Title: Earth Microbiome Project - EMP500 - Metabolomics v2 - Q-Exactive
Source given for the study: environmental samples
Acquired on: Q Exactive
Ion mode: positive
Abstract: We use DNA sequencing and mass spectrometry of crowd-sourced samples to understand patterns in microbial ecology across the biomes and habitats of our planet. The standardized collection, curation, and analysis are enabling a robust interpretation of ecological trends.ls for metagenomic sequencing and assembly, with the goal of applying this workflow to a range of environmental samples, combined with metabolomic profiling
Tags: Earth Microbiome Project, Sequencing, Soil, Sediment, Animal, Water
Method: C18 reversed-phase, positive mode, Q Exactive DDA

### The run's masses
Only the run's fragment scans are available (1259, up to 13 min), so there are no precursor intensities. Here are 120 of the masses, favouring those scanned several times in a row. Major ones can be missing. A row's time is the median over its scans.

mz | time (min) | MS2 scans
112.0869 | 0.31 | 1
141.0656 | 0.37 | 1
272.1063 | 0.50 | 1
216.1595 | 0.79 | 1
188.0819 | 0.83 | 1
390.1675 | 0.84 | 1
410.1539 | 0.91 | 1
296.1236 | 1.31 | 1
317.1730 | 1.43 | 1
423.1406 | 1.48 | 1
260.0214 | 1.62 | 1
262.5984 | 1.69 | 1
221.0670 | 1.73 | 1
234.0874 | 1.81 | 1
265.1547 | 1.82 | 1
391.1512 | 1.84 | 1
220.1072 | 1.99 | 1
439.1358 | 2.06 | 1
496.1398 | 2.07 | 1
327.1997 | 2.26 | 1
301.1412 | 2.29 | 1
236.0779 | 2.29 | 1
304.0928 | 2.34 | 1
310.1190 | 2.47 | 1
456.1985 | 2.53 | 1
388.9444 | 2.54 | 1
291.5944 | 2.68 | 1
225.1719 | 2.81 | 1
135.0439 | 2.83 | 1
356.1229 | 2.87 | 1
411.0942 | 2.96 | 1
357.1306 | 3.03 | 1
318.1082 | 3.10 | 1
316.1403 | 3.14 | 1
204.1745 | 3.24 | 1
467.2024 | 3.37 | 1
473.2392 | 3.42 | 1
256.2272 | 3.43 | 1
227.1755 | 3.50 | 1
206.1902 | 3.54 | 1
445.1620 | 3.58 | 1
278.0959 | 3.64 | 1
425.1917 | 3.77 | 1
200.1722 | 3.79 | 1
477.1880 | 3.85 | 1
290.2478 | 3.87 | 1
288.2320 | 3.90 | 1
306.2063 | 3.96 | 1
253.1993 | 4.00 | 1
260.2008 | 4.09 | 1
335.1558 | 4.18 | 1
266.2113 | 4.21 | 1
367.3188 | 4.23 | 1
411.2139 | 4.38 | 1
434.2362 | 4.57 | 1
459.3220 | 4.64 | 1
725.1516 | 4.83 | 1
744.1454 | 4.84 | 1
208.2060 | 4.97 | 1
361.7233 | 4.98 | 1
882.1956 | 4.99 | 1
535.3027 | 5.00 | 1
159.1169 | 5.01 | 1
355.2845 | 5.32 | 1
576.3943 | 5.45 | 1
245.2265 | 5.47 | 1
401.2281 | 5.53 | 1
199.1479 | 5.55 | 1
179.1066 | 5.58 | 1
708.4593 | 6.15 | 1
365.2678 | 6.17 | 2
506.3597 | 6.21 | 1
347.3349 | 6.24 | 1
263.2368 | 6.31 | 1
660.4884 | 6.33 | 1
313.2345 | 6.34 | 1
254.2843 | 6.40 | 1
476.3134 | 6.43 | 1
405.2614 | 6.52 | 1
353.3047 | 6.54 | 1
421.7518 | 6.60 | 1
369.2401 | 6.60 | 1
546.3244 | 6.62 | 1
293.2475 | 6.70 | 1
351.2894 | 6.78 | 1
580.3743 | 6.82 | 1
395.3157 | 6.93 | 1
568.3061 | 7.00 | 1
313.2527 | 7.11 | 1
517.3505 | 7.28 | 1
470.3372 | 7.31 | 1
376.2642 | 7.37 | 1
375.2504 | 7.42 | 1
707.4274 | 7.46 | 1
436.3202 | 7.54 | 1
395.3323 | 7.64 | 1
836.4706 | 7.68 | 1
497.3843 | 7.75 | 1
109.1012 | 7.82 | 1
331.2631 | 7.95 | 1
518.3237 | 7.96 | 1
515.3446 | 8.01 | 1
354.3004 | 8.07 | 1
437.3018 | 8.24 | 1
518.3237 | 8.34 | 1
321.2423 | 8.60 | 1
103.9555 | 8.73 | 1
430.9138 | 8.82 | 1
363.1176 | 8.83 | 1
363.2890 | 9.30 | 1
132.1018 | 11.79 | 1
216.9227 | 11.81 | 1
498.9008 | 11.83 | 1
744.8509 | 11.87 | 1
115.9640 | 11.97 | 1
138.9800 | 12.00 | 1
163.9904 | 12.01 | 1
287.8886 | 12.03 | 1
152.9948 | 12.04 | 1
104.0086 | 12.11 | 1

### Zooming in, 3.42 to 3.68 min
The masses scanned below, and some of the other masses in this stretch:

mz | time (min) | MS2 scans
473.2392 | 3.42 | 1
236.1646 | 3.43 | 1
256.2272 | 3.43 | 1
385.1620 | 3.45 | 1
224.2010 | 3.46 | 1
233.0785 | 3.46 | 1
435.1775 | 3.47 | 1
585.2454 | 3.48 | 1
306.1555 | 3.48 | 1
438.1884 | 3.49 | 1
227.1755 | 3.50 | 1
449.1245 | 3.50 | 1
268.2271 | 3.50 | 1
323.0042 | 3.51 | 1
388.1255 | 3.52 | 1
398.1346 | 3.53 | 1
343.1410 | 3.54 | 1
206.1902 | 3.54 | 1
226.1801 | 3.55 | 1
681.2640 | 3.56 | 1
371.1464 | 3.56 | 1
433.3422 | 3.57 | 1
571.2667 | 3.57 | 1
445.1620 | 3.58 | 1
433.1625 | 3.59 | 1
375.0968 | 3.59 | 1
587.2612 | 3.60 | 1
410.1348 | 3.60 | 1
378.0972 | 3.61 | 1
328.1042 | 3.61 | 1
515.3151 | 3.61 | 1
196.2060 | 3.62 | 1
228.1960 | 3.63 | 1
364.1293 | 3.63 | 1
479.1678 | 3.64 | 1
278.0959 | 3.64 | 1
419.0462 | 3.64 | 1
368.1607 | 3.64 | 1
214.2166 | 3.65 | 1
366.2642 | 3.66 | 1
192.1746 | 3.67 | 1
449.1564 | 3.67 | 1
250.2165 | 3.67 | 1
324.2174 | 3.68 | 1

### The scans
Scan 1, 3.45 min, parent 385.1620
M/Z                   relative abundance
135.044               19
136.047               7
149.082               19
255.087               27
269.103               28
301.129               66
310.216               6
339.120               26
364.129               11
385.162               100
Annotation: Tentative composition C18H21N6O4+.
Assigned peaks: 385.162 C18H21N6O4+ precursor; 339.120 C16H15N6O3+ loss of C2H6O; 301.129 C15H17N4O3+ loss of C3H4N2O; 269.103 C14H13N4O2+ loss of C4H8N2O2; 255.087 C13H11N4O2+ loss of C5H10N2O2; 149.082 C7H9N4+; 135.044 C8H7O2+

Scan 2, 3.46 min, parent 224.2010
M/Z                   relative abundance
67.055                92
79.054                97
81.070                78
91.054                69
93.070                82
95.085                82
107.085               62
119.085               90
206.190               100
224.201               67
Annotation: The ion is C14H26NO+.
Assigned peaks: 224.201 C14H26NO+ precursor; 206.190 C14H24N+ loss of H2O; 119.085 C9H11+; 107.085 C8H11+ loss of C6H15NO; 95.085 C7H11+ loss of C7H15NO; 93.070 C7H9+ loss of C7H17NO; 91.054 C7H7+; 81.070 C6H9+ loss of C8H17NO; 79.054 C6H7+ loss of C8H19NO; 67.055 C5H7+ loss of C9H19NO

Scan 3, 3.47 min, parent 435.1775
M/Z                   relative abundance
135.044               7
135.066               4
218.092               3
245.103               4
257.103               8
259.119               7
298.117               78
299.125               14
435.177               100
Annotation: Unassigned.

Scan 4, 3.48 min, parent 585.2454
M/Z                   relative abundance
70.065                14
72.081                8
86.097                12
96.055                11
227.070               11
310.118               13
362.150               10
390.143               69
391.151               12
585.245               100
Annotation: Candidate ion formulas, none certain: C31H33N6O6+, score 0.28. Fragments with one fitting formula: 96.055 C4H6N3+, 86.097 C5H12N+, 72.081 C4H10N+, 70.065 C4H8N+.

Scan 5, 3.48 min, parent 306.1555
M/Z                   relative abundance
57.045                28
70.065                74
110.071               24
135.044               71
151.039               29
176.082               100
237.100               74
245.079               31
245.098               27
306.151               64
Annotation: Fragments with one fitting formula: 110.071 C5H8N3+, 70.065 C4H8N+, 57.045 C2H5N2+.

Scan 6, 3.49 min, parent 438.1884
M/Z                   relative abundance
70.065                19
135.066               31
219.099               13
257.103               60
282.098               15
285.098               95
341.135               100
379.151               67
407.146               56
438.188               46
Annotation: Ion C21H24N7O4+, likely [M+H]+ of C21H23N7O4; structure open. Likely class: Carboxylic acids and derivatives.
Assigned peaks: 438.188 C21H24N7O4+ precursor; 407.146 C20H19N6O4+ loss of CH5N; 379.151 C19H19N6O3+ loss of C2H5NO; 341.135 C16H17N6O3+ loss of C5H7NO; 285.098 C14H13N4O3+ loss of C7H11N3O; 282.098 C14H12N5O2+ loss of C7H12N2O2; 257.103 C13H13N4O2+ loss of C8H11N3O2; 219.099 C9H11N6O+; 135.066 C6H7N4+; 70.065 C4H8N+

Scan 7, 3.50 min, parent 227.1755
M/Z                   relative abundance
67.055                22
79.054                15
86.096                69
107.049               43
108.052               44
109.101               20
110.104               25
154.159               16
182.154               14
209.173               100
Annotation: Mass differences fit CH3NO to 182.154. Fragments with one fitting formula: 154.159 C10H20N+, 109.101 C8H13+, 86.096 C5H12N+, 79.054 C6H7+, 67.055 C5H7+.

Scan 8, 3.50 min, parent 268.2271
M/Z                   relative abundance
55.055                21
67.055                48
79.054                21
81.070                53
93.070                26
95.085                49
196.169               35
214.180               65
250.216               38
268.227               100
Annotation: The ion is C16H30NO2+.
Assigned peaks: 268.227 C16H30NO2+ precursor; 250.216 C16H28NO+ loss of H2O; 214.180 C12H24NO2+ loss of C4H6; 196.169 C12H22NO+ loss of C4H8O; 95.085 C7H11+ loss of C9H19NO2; 93.070 C7H9+ loss of C9H21NO2; 81.070 C6H9+ loss of C10H21NO2; 79.054 C6H7+ loss of C10H23NO2; 67.055 C5H7+; 55.055 C4H7+

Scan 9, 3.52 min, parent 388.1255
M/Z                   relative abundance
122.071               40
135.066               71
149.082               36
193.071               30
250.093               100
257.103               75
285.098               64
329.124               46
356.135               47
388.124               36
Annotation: Tentative composition C17H18N5O6+.
Assigned peaks: 388.124 C17H18N5O6+ precursor; 329.124 C16H17N4O4+ loss of CHNO2; 285.098 C14H13N4O3+ loss of C3H5NO3; 257.103 C13H13N4O2+ loss of C4H5NO4; 250.093 C10H12N5O3+ loss of C7H6O3; 149.082 C7H9N4+; 135.066 C6H7N4+; 122.071 C6H8N3+

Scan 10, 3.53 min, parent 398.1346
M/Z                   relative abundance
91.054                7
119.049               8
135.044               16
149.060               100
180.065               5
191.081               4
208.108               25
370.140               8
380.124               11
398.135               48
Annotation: Tentative composition C20H20N3O6+.
Assigned peaks: 398.135 C20H20N3O6+ precursor; 380.124 C20H18N3O5+ loss of H2O; 370.140 C19H20N3O5+ loss of CO; 208.108 C10H14N3O2+ loss of C10H6O4; 191.081 C10H11N2O2+; 180.065 C9H10NO3+; 149.060 C9H9O2+; 135.044 C8H7O2+; 119.049 C8H7O+; 91.054 C7H7+

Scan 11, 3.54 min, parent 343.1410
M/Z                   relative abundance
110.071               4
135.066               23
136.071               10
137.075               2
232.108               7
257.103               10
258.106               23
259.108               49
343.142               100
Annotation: Fragments with one fitting formula: 135.066 C6H7N4+, 110.071 C5H8N3+.

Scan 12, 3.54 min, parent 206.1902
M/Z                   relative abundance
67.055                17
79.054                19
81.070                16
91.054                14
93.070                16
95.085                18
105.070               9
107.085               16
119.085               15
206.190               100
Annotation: The ion is C14H24N+.
Assigned peaks: 206.190 C14H24N+ precursor; 119.085 C9H11+ loss of C5H13N; 107.085 C8H11+ loss of C6H13N; 105.070 C8H9+ loss of C6H15N; 95.085 C7H11+ loss of C7H13N; 93.070 C7H9+ loss of C7H15N; 91.054 C7H7+ loss of C7H17N; 81.070 C6H9+ loss of C8H15N; 79.054 C6H7+ loss of C8H17N; 67.055 C5H7+ loss of C9H17N

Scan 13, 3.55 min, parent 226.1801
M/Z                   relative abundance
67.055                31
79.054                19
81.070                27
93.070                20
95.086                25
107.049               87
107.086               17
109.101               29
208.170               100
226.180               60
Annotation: The ion is C13H24NO2+.
Assigned peaks: 226.180 C13H24NO2+ precursor; 208.170 C13H22NO+ loss of H2O; 109.101 C8H13+ loss of C5H11NO2; 107.086 C8H11+ loss of C5H13NO2; 107.049 C7H7O+; 95.086 C7H11+ loss of C6H13NO2; 93.070 C7H9+ loss of C6H15NO2; 81.070 C6H9+ loss of C7H15NO2; 79.054 C6H7+ loss of C7H17NO2; 67.055 C5H7+ loss of C8H17NO2

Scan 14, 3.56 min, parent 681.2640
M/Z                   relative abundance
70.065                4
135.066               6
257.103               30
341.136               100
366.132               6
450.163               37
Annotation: Tentative composition C32H33N12O6+. Another ion of the same compound would help confirm this.
Assigned peaks: 450.163 C20H20N9O4+; 366.132 C17H16N7O3+; 341.136 C16H17N6O3+; 257.103 C13H13N4O2+; 135.066 C6H7N4+; 70.065 C4H8N+

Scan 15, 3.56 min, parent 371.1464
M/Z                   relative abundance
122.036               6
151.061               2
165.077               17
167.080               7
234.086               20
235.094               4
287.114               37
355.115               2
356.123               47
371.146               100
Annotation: No annotation.

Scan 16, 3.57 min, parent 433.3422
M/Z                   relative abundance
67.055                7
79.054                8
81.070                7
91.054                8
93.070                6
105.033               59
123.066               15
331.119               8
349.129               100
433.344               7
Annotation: The ion is C26H45N2O3+. A better scan would help confirm this.

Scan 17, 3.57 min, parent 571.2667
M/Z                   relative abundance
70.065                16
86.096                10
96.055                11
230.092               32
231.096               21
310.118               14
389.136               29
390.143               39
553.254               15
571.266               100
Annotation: Candidate ion formulas, none certain: C31H35N6O5+, score 0.25. Fragments with one fitting formula: 96.055 C4H6N3+, 86.096 C5H12N+, 70.065 C4H8N+.

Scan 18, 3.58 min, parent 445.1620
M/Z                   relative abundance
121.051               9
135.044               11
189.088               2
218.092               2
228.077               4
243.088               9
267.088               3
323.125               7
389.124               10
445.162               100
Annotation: Candidate ion formulas, none certain: C23H21N6O4+, score 0.57. The first would be C23H20N6O4 as [M+H]+. If C23H21N6O4+: assigned ions: 389.124 C21H17N4O4+, 323.125 C16H15N6O2+, 267.088 C14H11N4O2+, 243.088 C12H11N4O2+, 228.077 C12H10N3O2+, 218.092 C11H12N3O2+, 189.088 C8H9N6+, 135.044 C8H7O2+, 121.051 C5H5N4+.

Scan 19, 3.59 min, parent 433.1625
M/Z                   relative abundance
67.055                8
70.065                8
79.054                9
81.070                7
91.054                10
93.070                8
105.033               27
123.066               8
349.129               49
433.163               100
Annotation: Fragments with one fitting formula: 123.066 C5H7N4+, 93.070 C7H9+, 91.054 C7H7+, 81.070 C6H9+, 79.054 C6H7+, 70.065 C4H8N+, 67.055 C5H7+.

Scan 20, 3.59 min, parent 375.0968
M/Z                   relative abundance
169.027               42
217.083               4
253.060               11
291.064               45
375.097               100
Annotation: Unassigned.

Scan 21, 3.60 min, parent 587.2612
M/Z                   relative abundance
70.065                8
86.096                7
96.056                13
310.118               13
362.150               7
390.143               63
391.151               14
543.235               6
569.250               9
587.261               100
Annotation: Tentative composition C31H35N6O6+.
Assigned peaks: 587.261 C31H35N6O6+ precursor; 569.250 C31H33N6O5+ loss of H2O; 543.235 C29H31N6O5+ loss of C2H4O; 391.151 C20H19N6O3+ loss of C11H16O3; 390.143 C20H18N6O3+•; 362.150 C21H20N3O3+; 310.118 C17H16N3O3+; 96.056 C4H6N3+; 86.096 C5H12N+; 70.065 C4H8N+

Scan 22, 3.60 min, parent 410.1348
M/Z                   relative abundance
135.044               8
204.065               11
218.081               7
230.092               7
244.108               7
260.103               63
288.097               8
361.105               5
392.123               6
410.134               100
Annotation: Tentative composition C21H20N3O6+.
Assigned peaks: 410.134 C21H20N3O6+ precursor; 392.123 C21H18N3O5+ loss of H2O; 288.097 C14H14N3O4+ loss of C7H6O2; 260.103 C13H14N3O3+ loss of C8H6O3; 244.108 C13H14N3O2+ loss of C8H6O4; 230.092 C12H12N3O2+ loss of C9H8O4; 218.081 C12H12NO3+ loss of C9H8N2O3; 204.065 C11H10NO3+; 135.044 C8H7O2+

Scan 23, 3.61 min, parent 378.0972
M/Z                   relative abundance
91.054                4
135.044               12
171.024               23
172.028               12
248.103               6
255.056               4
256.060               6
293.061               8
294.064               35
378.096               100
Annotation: Fragments with one fitting formula: 91.054 C7H7+.

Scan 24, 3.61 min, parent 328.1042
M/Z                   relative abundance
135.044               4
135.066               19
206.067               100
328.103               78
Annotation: Candidate ion formulas, none certain: C15H14N5O4+, score 0.80. The first would be C15H13N5O4 as [M+H]+. If C15H14N5O4+: assigned ions: 206.067 C8H8N5O2+, 135.066 C6H7N4+, 135.044 C8H7O2+.

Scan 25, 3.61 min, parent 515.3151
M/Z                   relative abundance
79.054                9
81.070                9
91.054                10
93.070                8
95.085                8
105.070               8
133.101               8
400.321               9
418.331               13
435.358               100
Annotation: Candidate ion formulas, none certain: C26H47N2O6S+, score 0.66. The first would be C26H43NO6S as [M+NH4]+. If C26H47N2O6S+: fragment formulas: 435.358 C26H47N2O3+, 418.331 C26H44NO3+, 133.101 C10H13+, 105.070 C8H9+, 95.085 C7H11+, 93.070 C7H9+, 91.054 C7H7+, 81.070 C6H9+, 79.054 C6H7+. Mass differences fit SO3 to 435.358.

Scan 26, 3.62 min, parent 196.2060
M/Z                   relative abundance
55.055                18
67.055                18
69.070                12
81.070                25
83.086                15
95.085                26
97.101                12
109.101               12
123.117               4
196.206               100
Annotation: The ion is C13H26N+.
Assigned peaks: 196.206 C13H26N+ precursor; 123.117 C9H15+ loss of C4H11N; 109.101 C8H13+ loss of C5H13N; 97.101 C7H13+ loss of C6H13N; 95.085 C7H11+ loss of C6H15N; 83.086 C6H11+ loss of C7H15N; 81.070 C6H9+ loss of C7H17N; 69.070 C5H9+ loss of C8H17N; 67.055 C5H7+ loss of C8H19N; 55.055 C4H7+ loss of C9H19N

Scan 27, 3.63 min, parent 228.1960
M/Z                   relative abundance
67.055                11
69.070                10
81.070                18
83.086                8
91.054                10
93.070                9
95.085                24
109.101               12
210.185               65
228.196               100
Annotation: Ion C13H26NO2+, likely [M+H]+ of C13H25NO2; structure open.
Assigned peaks: 228.196 C13H26NO2+ precursor; 210.185 C13H24NO+ loss of H2O; 109.101 C8H13+ loss of C5H13NO2; 95.085 C7H11+ loss of C6H15NO2; 93.070 C7H9+; 91.054 C7H7+; 83.086 C6H11+ loss of C7H15NO2; 81.070 C6H9+ loss of C7H17NO2; 69.070 C5H9+ loss of C8H17NO2; 67.055 C5H7+ loss of C8H19NO2
Candidates for C13H25NO2 [M+H]+, with the chance of each: 13-aminotridec-8-enoic acid, NCCCCC=CCCCCCCC(=O)O, p=0.41; none of these, p=0.59

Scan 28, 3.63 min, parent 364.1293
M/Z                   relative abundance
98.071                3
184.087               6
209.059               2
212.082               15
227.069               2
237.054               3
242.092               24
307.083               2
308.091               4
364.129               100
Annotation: Ion C20H18N3O4+, likely [M+H]+ of C20H17N3O4; structure open. Likely class: Benzodioxoles.
Assigned peaks: 364.129 C20H18N3O4+ precursor; 308.091 C18H14NO4+ loss of C2H4N2; 307.083 C18H13NO4+•; 242.092 C13H12N3O2+ loss of C7H6O2; 237.054 C15H9O3+ loss of C5H9N3O; 212.082 C12H10N3O+ loss of C8H8O3; 209.059 C14H9O2+ loss of C6H9N3O2; 184.087 C11H10N3+ loss of C9H8O4; 98.071 C4H8N3+

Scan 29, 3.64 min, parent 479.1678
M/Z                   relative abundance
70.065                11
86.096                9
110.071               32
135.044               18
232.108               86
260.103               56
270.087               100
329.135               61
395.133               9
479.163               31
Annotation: Candidate ion formulas, none certain: C23H23N6O6+, score 0.09. Fragments with one fitting formula: 110.071 C5H8N3+, 86.096 C5H12N+, 70.065 C4H8N+.

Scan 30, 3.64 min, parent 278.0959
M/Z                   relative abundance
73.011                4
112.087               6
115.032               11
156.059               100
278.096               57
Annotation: Ion C13H16N3O2S+, likely [M+H]+ of C13H15N3O2S; structure open. Likely class: Benzodioxoles.
Assigned peaks: 278.096 C13H16N3O2S+ precursor; 156.059 C6H10N3S+ loss of C7H6O2; 115.032 C4H7N2S+ loss of C9H9NO2; 112.087 C5H10N3+ loss of C8H6O2S; 73.011 C3H5S+

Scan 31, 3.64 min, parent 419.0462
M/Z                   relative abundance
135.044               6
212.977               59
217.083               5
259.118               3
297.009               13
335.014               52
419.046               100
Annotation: Unknown.

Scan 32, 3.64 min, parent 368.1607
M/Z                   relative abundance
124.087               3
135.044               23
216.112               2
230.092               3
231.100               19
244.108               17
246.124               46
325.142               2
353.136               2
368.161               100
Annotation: Ion C20H22N3O4+, likely [M+H]+ of C20H21N3O4; structure open. Likely class: Benzodioxoles.
Assigned peaks: 368.161 C20H22N3O4+ precursor; 246.124 C13H16N3O2+ loss of C7H6O2; 244.108 C13H14N3O2+ loss of C7H8O2; 231.100 C12H13N3O2+•; 230.092 C12H12N3O2+ loss of C8H10O2; 216.112 C12H14N3O+ loss of C8H8O3; 135.044 C8H7O2+; 124.087 C6H10N3+

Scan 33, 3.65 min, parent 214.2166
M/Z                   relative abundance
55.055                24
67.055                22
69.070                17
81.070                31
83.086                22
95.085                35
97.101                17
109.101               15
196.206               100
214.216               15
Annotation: Ion C13H28NO+, likely [M+H]+ of C13H27NO; structure open.
Assigned peaks: 214.216 C13H28NO+ precursor; 196.206 C13H26N+ loss of H2O; 109.101 C8H13+; 97.101 C7H13+ loss of C6H15NO; 95.085 C7H11+; 83.086 C6H11+ loss of C7H17NO; 81.070 C6H9+; 69.070 C5H9+ loss of C8H19NO; 67.055 C5H7+; 55.055 C4H7+ loss of C9H21NO

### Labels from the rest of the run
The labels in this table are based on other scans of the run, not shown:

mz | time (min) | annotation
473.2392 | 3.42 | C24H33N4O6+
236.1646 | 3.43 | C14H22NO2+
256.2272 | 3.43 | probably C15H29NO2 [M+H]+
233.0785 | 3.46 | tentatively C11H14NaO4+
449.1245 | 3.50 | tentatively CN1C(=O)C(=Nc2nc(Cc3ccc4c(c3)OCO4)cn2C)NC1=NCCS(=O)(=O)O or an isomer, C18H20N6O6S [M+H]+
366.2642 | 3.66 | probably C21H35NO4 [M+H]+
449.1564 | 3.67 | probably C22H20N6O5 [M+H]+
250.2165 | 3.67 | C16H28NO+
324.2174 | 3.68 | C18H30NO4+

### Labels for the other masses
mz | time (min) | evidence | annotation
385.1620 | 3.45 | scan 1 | tentatively C18H21N6O4+
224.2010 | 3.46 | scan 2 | C14H26NO+
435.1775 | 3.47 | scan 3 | unlabelled
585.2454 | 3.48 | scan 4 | unlabelled
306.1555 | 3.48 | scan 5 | unlabelled
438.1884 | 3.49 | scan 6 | probably C21H23N7O4 [M+H]+
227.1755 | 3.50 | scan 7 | unlabelled
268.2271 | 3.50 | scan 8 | C16H30NO2+
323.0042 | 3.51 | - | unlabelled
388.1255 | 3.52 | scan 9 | tentatively C17H18N5O6+
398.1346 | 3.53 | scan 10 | tentatively C20H20N3O6+
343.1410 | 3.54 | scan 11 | unlabelled
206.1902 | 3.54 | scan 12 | C14H24N+
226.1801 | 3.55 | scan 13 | C13H24NO2+
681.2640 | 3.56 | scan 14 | tentatively C32H33N12O6+
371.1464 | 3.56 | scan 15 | unlabelled
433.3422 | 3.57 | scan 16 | probably C26H45N2O3+
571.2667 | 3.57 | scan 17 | unlabelled
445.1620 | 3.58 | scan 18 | unlabelled
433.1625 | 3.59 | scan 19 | unlabelled
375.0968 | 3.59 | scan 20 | unlabelled
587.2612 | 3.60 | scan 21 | tentatively C31H35N6O6+
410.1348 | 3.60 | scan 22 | tentatively C21H20N3O6+
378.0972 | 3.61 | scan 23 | unlabelled
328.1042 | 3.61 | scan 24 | unlabelled
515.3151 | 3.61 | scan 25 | unlabelled
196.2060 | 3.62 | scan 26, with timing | probably [M+H-H2O]+ of the molecule that gives 214.2166 (C13H27NO)
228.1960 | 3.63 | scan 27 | probably C13H25NO2 [M+H]+
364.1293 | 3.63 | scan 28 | probably C20H17N3O4 [M+H]+
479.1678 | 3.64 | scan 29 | unlabelled
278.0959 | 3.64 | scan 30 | probably C13H15N3O2S [M+H]+
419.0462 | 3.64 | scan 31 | unlabelled
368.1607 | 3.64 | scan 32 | probably C20H21N3O4 [M+H]+
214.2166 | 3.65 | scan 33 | probably C13H27NO [M+H]+
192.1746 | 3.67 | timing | probably [M+H-2H2O]+ of the molecule that gives 228.1960 (C13H25NO2)

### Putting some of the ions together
- At 3.63 min, 2 masses probably come from one molecule, C13H25NO2: 228.1960 [M+H]+ and 192.1746 [M+H-2H2O]+.
- At 3.65 min, 2 masses probably come from one molecule, C13H27NO: 214.2166 [M+H]+ and 196.2060 [M+H-H2O]+.